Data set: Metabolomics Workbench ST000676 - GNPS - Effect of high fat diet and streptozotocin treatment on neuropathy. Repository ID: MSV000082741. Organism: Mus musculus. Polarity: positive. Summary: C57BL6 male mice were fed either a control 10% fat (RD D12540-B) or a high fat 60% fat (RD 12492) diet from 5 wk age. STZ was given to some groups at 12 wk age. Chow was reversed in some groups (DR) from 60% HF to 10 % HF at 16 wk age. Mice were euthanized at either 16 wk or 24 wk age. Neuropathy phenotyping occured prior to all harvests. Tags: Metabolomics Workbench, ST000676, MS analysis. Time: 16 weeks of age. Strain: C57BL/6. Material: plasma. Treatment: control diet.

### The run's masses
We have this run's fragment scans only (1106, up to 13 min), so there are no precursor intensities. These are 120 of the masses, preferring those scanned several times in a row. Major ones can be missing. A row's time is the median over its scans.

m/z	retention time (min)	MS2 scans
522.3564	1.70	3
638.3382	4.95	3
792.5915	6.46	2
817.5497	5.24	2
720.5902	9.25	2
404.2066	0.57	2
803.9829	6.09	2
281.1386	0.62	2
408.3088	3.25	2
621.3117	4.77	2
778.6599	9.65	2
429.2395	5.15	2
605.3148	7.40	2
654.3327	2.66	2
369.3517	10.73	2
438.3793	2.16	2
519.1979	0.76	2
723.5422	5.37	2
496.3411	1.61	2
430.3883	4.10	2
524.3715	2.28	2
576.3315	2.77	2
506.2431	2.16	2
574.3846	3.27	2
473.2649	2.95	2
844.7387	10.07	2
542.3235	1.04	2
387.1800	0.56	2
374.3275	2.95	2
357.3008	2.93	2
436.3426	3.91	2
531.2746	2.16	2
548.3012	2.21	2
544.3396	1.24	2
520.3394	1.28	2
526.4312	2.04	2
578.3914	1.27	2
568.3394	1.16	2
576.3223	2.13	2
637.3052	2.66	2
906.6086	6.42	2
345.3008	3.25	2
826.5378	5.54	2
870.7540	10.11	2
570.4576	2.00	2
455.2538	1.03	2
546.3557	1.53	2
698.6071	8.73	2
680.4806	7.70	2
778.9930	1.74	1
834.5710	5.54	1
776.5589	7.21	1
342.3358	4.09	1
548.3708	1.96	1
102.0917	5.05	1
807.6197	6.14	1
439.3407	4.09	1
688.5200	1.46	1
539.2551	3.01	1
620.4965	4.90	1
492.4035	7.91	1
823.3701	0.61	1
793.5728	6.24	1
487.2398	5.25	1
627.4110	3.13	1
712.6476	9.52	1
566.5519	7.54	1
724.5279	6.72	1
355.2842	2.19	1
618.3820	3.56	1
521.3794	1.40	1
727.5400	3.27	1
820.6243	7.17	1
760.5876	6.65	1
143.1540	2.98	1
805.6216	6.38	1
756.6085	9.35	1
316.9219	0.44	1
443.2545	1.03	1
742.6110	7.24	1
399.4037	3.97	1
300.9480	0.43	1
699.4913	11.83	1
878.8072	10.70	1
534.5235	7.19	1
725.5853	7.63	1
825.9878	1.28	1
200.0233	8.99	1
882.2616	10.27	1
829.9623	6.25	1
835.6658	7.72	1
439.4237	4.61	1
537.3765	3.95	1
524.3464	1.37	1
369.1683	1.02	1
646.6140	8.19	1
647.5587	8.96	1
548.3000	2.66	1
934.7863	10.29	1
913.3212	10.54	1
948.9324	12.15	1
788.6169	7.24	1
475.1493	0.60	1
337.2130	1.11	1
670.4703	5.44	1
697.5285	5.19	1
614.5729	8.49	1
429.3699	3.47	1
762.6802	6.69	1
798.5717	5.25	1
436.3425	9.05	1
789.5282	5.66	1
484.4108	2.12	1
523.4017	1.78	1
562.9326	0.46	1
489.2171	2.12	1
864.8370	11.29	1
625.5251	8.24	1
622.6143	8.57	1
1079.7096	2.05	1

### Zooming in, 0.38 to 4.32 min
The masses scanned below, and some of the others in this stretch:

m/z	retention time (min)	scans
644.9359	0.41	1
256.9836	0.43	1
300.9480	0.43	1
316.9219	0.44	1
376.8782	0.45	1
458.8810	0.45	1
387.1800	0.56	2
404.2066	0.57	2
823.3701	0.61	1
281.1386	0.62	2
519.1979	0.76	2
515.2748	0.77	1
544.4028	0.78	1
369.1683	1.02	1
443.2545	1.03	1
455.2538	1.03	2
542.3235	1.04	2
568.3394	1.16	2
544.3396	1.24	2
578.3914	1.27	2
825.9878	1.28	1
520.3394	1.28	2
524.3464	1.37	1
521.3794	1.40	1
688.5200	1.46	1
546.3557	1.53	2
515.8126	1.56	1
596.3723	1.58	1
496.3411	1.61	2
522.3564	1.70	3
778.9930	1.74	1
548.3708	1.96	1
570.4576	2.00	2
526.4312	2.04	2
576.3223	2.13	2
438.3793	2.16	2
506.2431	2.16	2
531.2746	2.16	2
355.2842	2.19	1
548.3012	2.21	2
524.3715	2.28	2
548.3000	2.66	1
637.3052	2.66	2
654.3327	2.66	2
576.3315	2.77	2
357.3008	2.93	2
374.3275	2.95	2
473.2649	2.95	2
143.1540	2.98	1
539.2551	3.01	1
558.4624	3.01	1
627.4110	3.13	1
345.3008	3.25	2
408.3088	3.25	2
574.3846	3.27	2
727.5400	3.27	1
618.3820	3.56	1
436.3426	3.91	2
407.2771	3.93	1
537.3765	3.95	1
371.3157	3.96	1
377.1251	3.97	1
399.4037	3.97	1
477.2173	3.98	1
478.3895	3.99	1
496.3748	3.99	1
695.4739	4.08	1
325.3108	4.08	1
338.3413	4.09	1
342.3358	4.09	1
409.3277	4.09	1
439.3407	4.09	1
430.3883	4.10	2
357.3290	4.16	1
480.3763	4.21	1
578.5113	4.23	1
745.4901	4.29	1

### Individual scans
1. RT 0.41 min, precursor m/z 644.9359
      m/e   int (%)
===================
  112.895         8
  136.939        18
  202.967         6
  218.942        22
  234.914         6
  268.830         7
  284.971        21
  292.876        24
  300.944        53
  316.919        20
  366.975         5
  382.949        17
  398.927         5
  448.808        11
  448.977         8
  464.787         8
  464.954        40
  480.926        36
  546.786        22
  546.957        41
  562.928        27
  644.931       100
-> Likely inorganic or metal-containing ion. Confidence 0.80.

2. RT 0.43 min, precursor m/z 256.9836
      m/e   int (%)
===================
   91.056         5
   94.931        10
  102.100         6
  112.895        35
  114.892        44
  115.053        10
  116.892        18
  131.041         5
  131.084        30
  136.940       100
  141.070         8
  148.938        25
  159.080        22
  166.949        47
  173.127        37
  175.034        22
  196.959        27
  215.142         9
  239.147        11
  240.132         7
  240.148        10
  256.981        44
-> Likely inorganic or metal-containing ion. Confidence 0.80.

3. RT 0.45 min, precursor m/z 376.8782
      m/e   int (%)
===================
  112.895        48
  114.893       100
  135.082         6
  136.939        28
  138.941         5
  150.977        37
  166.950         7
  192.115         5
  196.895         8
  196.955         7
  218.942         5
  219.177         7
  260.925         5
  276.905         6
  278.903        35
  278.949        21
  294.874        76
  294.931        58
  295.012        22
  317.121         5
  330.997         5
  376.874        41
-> Likely inorganic or metal-containing ion. Confidence 0.80.

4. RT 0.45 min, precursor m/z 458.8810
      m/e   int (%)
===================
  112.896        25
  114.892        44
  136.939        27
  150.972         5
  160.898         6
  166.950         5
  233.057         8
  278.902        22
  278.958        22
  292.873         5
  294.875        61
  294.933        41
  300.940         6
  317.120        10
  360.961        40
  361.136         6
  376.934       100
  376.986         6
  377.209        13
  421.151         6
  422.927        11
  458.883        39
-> Likely inorganic or metal-containing ion. Confidence 0.80.

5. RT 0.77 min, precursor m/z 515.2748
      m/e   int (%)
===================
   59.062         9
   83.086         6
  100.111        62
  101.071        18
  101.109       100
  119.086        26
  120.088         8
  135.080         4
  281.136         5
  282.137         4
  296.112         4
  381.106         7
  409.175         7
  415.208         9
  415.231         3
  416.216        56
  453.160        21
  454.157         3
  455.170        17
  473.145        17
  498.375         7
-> By mass alone: 119.086 C9H11+, 101.071 C4H9N2O+, 100.111 C6H14N+, 83.086 C6H11+.

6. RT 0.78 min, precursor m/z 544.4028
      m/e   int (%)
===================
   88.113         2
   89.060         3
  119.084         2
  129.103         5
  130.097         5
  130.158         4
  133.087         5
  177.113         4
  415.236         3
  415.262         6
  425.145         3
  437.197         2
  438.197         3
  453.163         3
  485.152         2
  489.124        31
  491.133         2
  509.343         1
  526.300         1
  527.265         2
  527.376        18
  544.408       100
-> Ion formula probably C26H58NO10+. This spectrum alone may not be enough to confirm it.

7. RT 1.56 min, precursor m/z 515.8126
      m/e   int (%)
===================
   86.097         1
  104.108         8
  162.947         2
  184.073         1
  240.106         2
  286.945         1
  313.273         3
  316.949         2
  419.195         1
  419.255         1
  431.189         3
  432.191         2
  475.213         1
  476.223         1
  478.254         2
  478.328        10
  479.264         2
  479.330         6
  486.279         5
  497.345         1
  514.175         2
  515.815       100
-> By mass alone: 104.108 C5H14NO+, 86.097 C5H12N+. Commonly read as 104.108 (choline), though other structures fit.

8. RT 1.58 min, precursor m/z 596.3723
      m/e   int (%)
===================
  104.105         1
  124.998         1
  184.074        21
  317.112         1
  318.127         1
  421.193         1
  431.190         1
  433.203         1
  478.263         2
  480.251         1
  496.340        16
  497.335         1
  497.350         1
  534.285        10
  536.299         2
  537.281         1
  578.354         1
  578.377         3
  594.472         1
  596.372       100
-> Assigned ions: 480.251 C25H39NO6P+, 184.074 C5H15NO4P+. Ion formula probably C32H55NO7P+. Confidence 0.59.

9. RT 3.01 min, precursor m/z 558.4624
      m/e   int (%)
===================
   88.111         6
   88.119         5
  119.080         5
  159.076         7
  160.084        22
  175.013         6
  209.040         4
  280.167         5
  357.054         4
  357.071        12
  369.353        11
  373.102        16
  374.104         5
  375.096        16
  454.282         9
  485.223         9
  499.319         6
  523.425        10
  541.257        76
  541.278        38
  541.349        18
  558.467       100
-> Precursor loses H2O + NH3 to 523.425. By mass alone: 159.076 C6H11N2O3+.

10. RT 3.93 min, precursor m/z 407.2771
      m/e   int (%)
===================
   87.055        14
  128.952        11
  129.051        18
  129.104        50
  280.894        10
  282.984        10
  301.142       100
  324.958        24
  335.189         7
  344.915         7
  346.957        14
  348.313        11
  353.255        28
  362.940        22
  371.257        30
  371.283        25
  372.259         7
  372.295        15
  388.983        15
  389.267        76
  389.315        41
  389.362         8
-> Precursor loses H2O to 389.267, 2 H2O to 371.257. By mass alone: 87.055 C3H7N2O+.

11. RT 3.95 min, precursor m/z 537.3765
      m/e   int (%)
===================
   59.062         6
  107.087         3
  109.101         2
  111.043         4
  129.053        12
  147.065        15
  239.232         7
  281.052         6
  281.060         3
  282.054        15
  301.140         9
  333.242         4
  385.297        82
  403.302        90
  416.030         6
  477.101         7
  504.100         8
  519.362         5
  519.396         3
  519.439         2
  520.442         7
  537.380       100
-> Not annotated.

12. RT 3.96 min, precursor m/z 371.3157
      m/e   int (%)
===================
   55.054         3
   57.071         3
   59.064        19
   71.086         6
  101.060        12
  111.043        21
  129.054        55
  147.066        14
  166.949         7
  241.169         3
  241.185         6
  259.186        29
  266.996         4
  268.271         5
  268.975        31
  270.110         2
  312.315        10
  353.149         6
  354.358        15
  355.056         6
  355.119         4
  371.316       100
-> Composition C22H43O4+; not identified further. A better scan would help confirm this.

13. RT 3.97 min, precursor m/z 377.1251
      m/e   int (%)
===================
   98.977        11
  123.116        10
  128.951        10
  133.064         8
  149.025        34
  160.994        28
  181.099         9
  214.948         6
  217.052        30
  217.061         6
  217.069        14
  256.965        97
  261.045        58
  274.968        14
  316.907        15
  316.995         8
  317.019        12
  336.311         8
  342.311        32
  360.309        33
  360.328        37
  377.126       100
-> By mass alone: 123.116 C9H15+.

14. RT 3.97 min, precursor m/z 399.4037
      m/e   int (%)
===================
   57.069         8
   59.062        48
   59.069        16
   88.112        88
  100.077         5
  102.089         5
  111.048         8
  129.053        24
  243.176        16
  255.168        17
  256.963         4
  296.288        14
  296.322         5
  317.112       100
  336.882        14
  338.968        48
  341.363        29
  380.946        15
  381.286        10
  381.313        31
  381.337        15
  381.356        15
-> By mass alone: 88.112 C5H14N+, 57.069 C4H9+.

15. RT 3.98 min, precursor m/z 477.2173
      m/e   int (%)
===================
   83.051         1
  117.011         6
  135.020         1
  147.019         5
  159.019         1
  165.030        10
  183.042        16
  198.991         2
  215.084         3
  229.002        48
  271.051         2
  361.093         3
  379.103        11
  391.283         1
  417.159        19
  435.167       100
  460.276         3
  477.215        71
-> Ion formula probably C22H39O7P2+.

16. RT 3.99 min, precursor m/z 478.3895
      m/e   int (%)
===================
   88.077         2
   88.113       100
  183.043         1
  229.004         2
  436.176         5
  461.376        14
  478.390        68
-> Ion formula probably C29H52NO4+. Confidence 0.72. Likely class: Steroids and steroid derivatives.

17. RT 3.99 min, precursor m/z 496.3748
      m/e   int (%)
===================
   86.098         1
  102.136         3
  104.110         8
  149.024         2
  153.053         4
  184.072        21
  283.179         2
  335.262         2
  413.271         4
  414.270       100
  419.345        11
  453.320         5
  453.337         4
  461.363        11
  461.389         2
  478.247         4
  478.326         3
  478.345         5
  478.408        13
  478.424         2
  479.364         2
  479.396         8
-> Ion formula probably C25H55NO6P+. A better scan would help confirm this.

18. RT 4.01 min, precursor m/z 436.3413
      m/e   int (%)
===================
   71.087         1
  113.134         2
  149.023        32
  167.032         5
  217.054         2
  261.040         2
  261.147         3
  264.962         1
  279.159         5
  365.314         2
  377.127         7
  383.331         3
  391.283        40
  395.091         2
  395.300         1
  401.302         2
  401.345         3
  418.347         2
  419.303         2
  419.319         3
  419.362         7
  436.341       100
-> Ion formula probably C26H46NO4+. This ion alone may not settle the call. Confidence 0.58.

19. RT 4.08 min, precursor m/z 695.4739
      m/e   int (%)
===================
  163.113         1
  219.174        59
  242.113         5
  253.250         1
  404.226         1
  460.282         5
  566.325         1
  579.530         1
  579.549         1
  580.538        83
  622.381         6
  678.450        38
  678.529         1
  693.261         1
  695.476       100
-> Ion formula probably C40H63N4O6+. Confidence 0.67.

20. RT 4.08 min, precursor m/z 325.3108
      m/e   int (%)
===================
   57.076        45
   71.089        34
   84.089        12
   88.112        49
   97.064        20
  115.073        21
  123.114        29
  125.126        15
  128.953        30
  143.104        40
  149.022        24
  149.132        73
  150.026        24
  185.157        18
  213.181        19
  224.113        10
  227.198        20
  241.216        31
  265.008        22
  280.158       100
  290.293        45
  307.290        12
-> Composition C21H41O2+; not identified further. A better scan would help confirm this.

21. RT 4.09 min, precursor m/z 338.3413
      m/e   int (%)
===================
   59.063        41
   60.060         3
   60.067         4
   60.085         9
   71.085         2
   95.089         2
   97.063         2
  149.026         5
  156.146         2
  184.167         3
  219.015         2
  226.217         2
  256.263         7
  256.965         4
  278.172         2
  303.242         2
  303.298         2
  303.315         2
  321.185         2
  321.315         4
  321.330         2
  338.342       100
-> Composition C22H44NO+; not identified further. A better scan would help confirm this.

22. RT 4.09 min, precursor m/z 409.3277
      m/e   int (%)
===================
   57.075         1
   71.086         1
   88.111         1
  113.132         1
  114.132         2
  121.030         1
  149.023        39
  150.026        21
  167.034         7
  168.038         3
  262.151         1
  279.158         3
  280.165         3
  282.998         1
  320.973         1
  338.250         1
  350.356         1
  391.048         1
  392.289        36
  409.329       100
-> Ion formula probably C23H46NaO4+. This ion alone may not settle the call.

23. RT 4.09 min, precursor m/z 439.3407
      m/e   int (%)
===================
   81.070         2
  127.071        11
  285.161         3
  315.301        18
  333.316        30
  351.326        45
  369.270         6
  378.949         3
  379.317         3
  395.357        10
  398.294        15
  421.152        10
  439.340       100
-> Ion formula probably C26H47O5+. A better scan would help confirm this. Confidence 0.74.
Structure candidates for C26H46O5 [M+H]+, most likely first: 12% CCCCCCCCCCCCCCCCCC=C1CC(CO)(COC(C)=O)OC1=O; 88% not listed

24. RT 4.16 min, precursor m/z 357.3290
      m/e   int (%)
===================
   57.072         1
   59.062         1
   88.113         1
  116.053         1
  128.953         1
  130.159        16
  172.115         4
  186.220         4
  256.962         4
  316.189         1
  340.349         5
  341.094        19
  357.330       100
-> Peaks explained: 172.115 C9H18NS+, 130.159 C8H20N+, 116.053 C5H10NS+. C21H45N2S+; most likely C21H44N2S as [M+H]+. No structure assigned.

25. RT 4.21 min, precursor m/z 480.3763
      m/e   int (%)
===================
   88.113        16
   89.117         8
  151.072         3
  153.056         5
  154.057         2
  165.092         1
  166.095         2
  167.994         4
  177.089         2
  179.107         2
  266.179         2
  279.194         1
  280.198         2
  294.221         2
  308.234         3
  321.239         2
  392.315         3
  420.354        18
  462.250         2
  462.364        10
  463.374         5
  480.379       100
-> Precursor loses H2O to 462.364, C2H4O2 to 420.354. By mass alone: 88.113 C5H14N+.

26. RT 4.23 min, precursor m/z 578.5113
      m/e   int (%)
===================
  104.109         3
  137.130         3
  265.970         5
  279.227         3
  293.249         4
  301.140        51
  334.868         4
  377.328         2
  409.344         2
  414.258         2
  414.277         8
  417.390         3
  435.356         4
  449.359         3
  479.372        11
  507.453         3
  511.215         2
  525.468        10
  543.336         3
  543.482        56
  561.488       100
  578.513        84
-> Ion formula probably C36H68NO4+. A better scan would help confirm this.

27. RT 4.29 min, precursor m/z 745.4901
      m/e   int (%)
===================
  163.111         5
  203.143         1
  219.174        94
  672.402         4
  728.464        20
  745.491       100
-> [M+NH4]+ of C44H61N3O6; best candidate, uncertain: CC(C)(C)c1cc(Cn2c(=O)n(Cc3cc(C(C)(C)C)c(O)c(C(C)(C)C)c3)c(=O)n(Cc3cc(C(C)(C)C)c(O)c(C(C)(C)C)c3)c2=O)ccc1O. Confidence 0.67. Likely class: Benzene and substituted derivatives.
Structure candidates for C44H61N3O6 [M+NH4]+, most likely first: 67% CC(C)(C)c1cc(Cn2c(=O)n(Cc3cc(C(C)(C)C)c(O)c(C(C)(C)C)c3)c(=O)n(Cc3cc(C(C)(C)C)c(O)c(C(C)(C)C)c3)c2=O)ccc1O; 33% not listed

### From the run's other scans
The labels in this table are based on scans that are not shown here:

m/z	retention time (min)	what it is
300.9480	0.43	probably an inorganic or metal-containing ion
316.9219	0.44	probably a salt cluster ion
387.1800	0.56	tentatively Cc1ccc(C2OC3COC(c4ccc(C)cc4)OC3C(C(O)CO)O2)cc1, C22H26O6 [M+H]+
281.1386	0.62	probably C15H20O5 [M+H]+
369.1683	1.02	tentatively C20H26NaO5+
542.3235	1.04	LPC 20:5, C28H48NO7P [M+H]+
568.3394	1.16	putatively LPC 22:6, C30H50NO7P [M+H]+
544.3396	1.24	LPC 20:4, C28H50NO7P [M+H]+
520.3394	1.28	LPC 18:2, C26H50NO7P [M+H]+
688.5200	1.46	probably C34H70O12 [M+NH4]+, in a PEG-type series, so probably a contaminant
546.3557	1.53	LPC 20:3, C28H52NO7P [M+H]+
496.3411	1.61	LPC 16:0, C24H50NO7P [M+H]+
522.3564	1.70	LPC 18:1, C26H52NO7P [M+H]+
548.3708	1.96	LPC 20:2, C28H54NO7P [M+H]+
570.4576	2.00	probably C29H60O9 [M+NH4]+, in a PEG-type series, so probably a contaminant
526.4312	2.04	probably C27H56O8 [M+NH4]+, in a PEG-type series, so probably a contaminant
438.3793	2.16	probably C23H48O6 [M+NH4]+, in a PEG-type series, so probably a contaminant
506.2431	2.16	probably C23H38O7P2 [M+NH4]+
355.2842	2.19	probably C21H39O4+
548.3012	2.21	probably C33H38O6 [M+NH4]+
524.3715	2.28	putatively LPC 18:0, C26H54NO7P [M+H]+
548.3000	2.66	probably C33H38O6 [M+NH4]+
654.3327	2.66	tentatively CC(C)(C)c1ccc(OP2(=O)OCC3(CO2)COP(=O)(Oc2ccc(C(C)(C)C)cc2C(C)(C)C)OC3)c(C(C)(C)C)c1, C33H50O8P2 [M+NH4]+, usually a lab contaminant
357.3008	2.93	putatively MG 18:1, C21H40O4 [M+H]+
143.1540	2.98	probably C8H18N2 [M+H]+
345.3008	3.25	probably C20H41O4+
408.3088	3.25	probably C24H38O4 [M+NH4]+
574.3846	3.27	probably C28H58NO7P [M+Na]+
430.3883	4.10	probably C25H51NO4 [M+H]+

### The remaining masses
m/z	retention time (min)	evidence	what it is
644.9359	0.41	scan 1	probably an inorganic or metal-containing ion
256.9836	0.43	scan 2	probably an inorganic or metal-containing ion
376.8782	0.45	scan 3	probably an inorganic or metal-containing ion
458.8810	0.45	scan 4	probably an inorganic or metal-containing ion
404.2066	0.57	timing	probably [M+NH4]+ of the molecule that gives 387.1800 (C22H26O6)
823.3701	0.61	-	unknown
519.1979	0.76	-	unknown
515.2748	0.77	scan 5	unknown
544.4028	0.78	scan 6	tentatively C26H58NO10+
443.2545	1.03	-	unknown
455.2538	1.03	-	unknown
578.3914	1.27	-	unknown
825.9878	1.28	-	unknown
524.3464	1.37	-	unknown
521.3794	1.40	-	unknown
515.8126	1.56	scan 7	unknown
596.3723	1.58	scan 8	tentatively C32H55NO7P+
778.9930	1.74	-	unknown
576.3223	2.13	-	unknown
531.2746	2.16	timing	probably [M+H]+ of the molecule that gives 548.3012 (C33H38O6)
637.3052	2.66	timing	probably [M+H]+ of the molecule that gives 654.3327 (C33H50O8P2), usually a lab contaminant
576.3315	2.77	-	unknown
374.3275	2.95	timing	probably [M+NH4]+ of the molecule that gives 357.3008 (putatively MG 18:1)
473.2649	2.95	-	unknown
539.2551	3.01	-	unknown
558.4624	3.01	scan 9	unknown
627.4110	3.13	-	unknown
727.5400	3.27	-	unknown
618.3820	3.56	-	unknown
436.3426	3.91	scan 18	tentatively C26H46NO4+
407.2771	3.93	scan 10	unknown
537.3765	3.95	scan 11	unknown
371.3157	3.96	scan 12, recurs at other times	probably C22H43O4+ (perhaps background, or a peak's tail)
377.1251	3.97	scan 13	unknown
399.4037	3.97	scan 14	unknown
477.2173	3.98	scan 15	tentatively C22H39O7P2+
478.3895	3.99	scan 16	tentatively C29H52NO4+
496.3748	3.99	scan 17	tentatively C25H55NO6P+
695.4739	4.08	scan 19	tentatively C40H63N4O6+
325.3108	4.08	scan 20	probably C21H41O2+
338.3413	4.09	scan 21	probably C22H44NO+
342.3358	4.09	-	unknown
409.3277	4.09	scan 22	tentatively C23H46NaO4+
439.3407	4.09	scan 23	tentatively C26H47O5+
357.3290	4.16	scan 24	probably C21H44N2S [M+H]+
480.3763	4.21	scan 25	unknown
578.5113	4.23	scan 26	tentatively C36H68NO4+
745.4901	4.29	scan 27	tentatively CC(C)(C)c1cc(Cn2c(=O)n(Cc3cc(C(C)(C)C)c(O)c(C(C)(C)C)c3)c(=O)n(Cc3cc(C(C)(C)C)c(O)c(C(C)(C)C)c3)c2=O)ccc1O, C44H61N3O6 [M+NH4]+, usually a lab contaminant

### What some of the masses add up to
- At 0.56 min, 2 masses probably come from one molecule, tentatively Cc1ccc(C2OC3COC(c4ccc(C)cc4)OC3C(C(O)CO)O2)cc1 (C22H26O6): 387.1800 [M+H]+ and 404.2066 [M+NH4]+.
- At 2.21 min, 2 masses probably come from one molecule, C33H38O6: 548.3012 [M+NH4]+ and 531.2746 [M+H]+.
- At 2.66 min, 2 masses probably come from one molecule, tentatively CC(C)(C)c1ccc(OP2(=O)OCC3(CO2)COP(=O)(Oc2ccc(C(C)(C)C)cc2C(C)(C)C)OC3)c(C(C)(C)C)c1 (C33H50O8P2), usually a lab contaminant: 654.3327 [M+NH4]+ and 637.3052 [M+H]+.
- At 2.93 min, 2 masses probably come from one molecule, putatively MG 18:1 (C21H40O4): 357.3008 [M+H]+ and 374.3275 [M+NH4]+.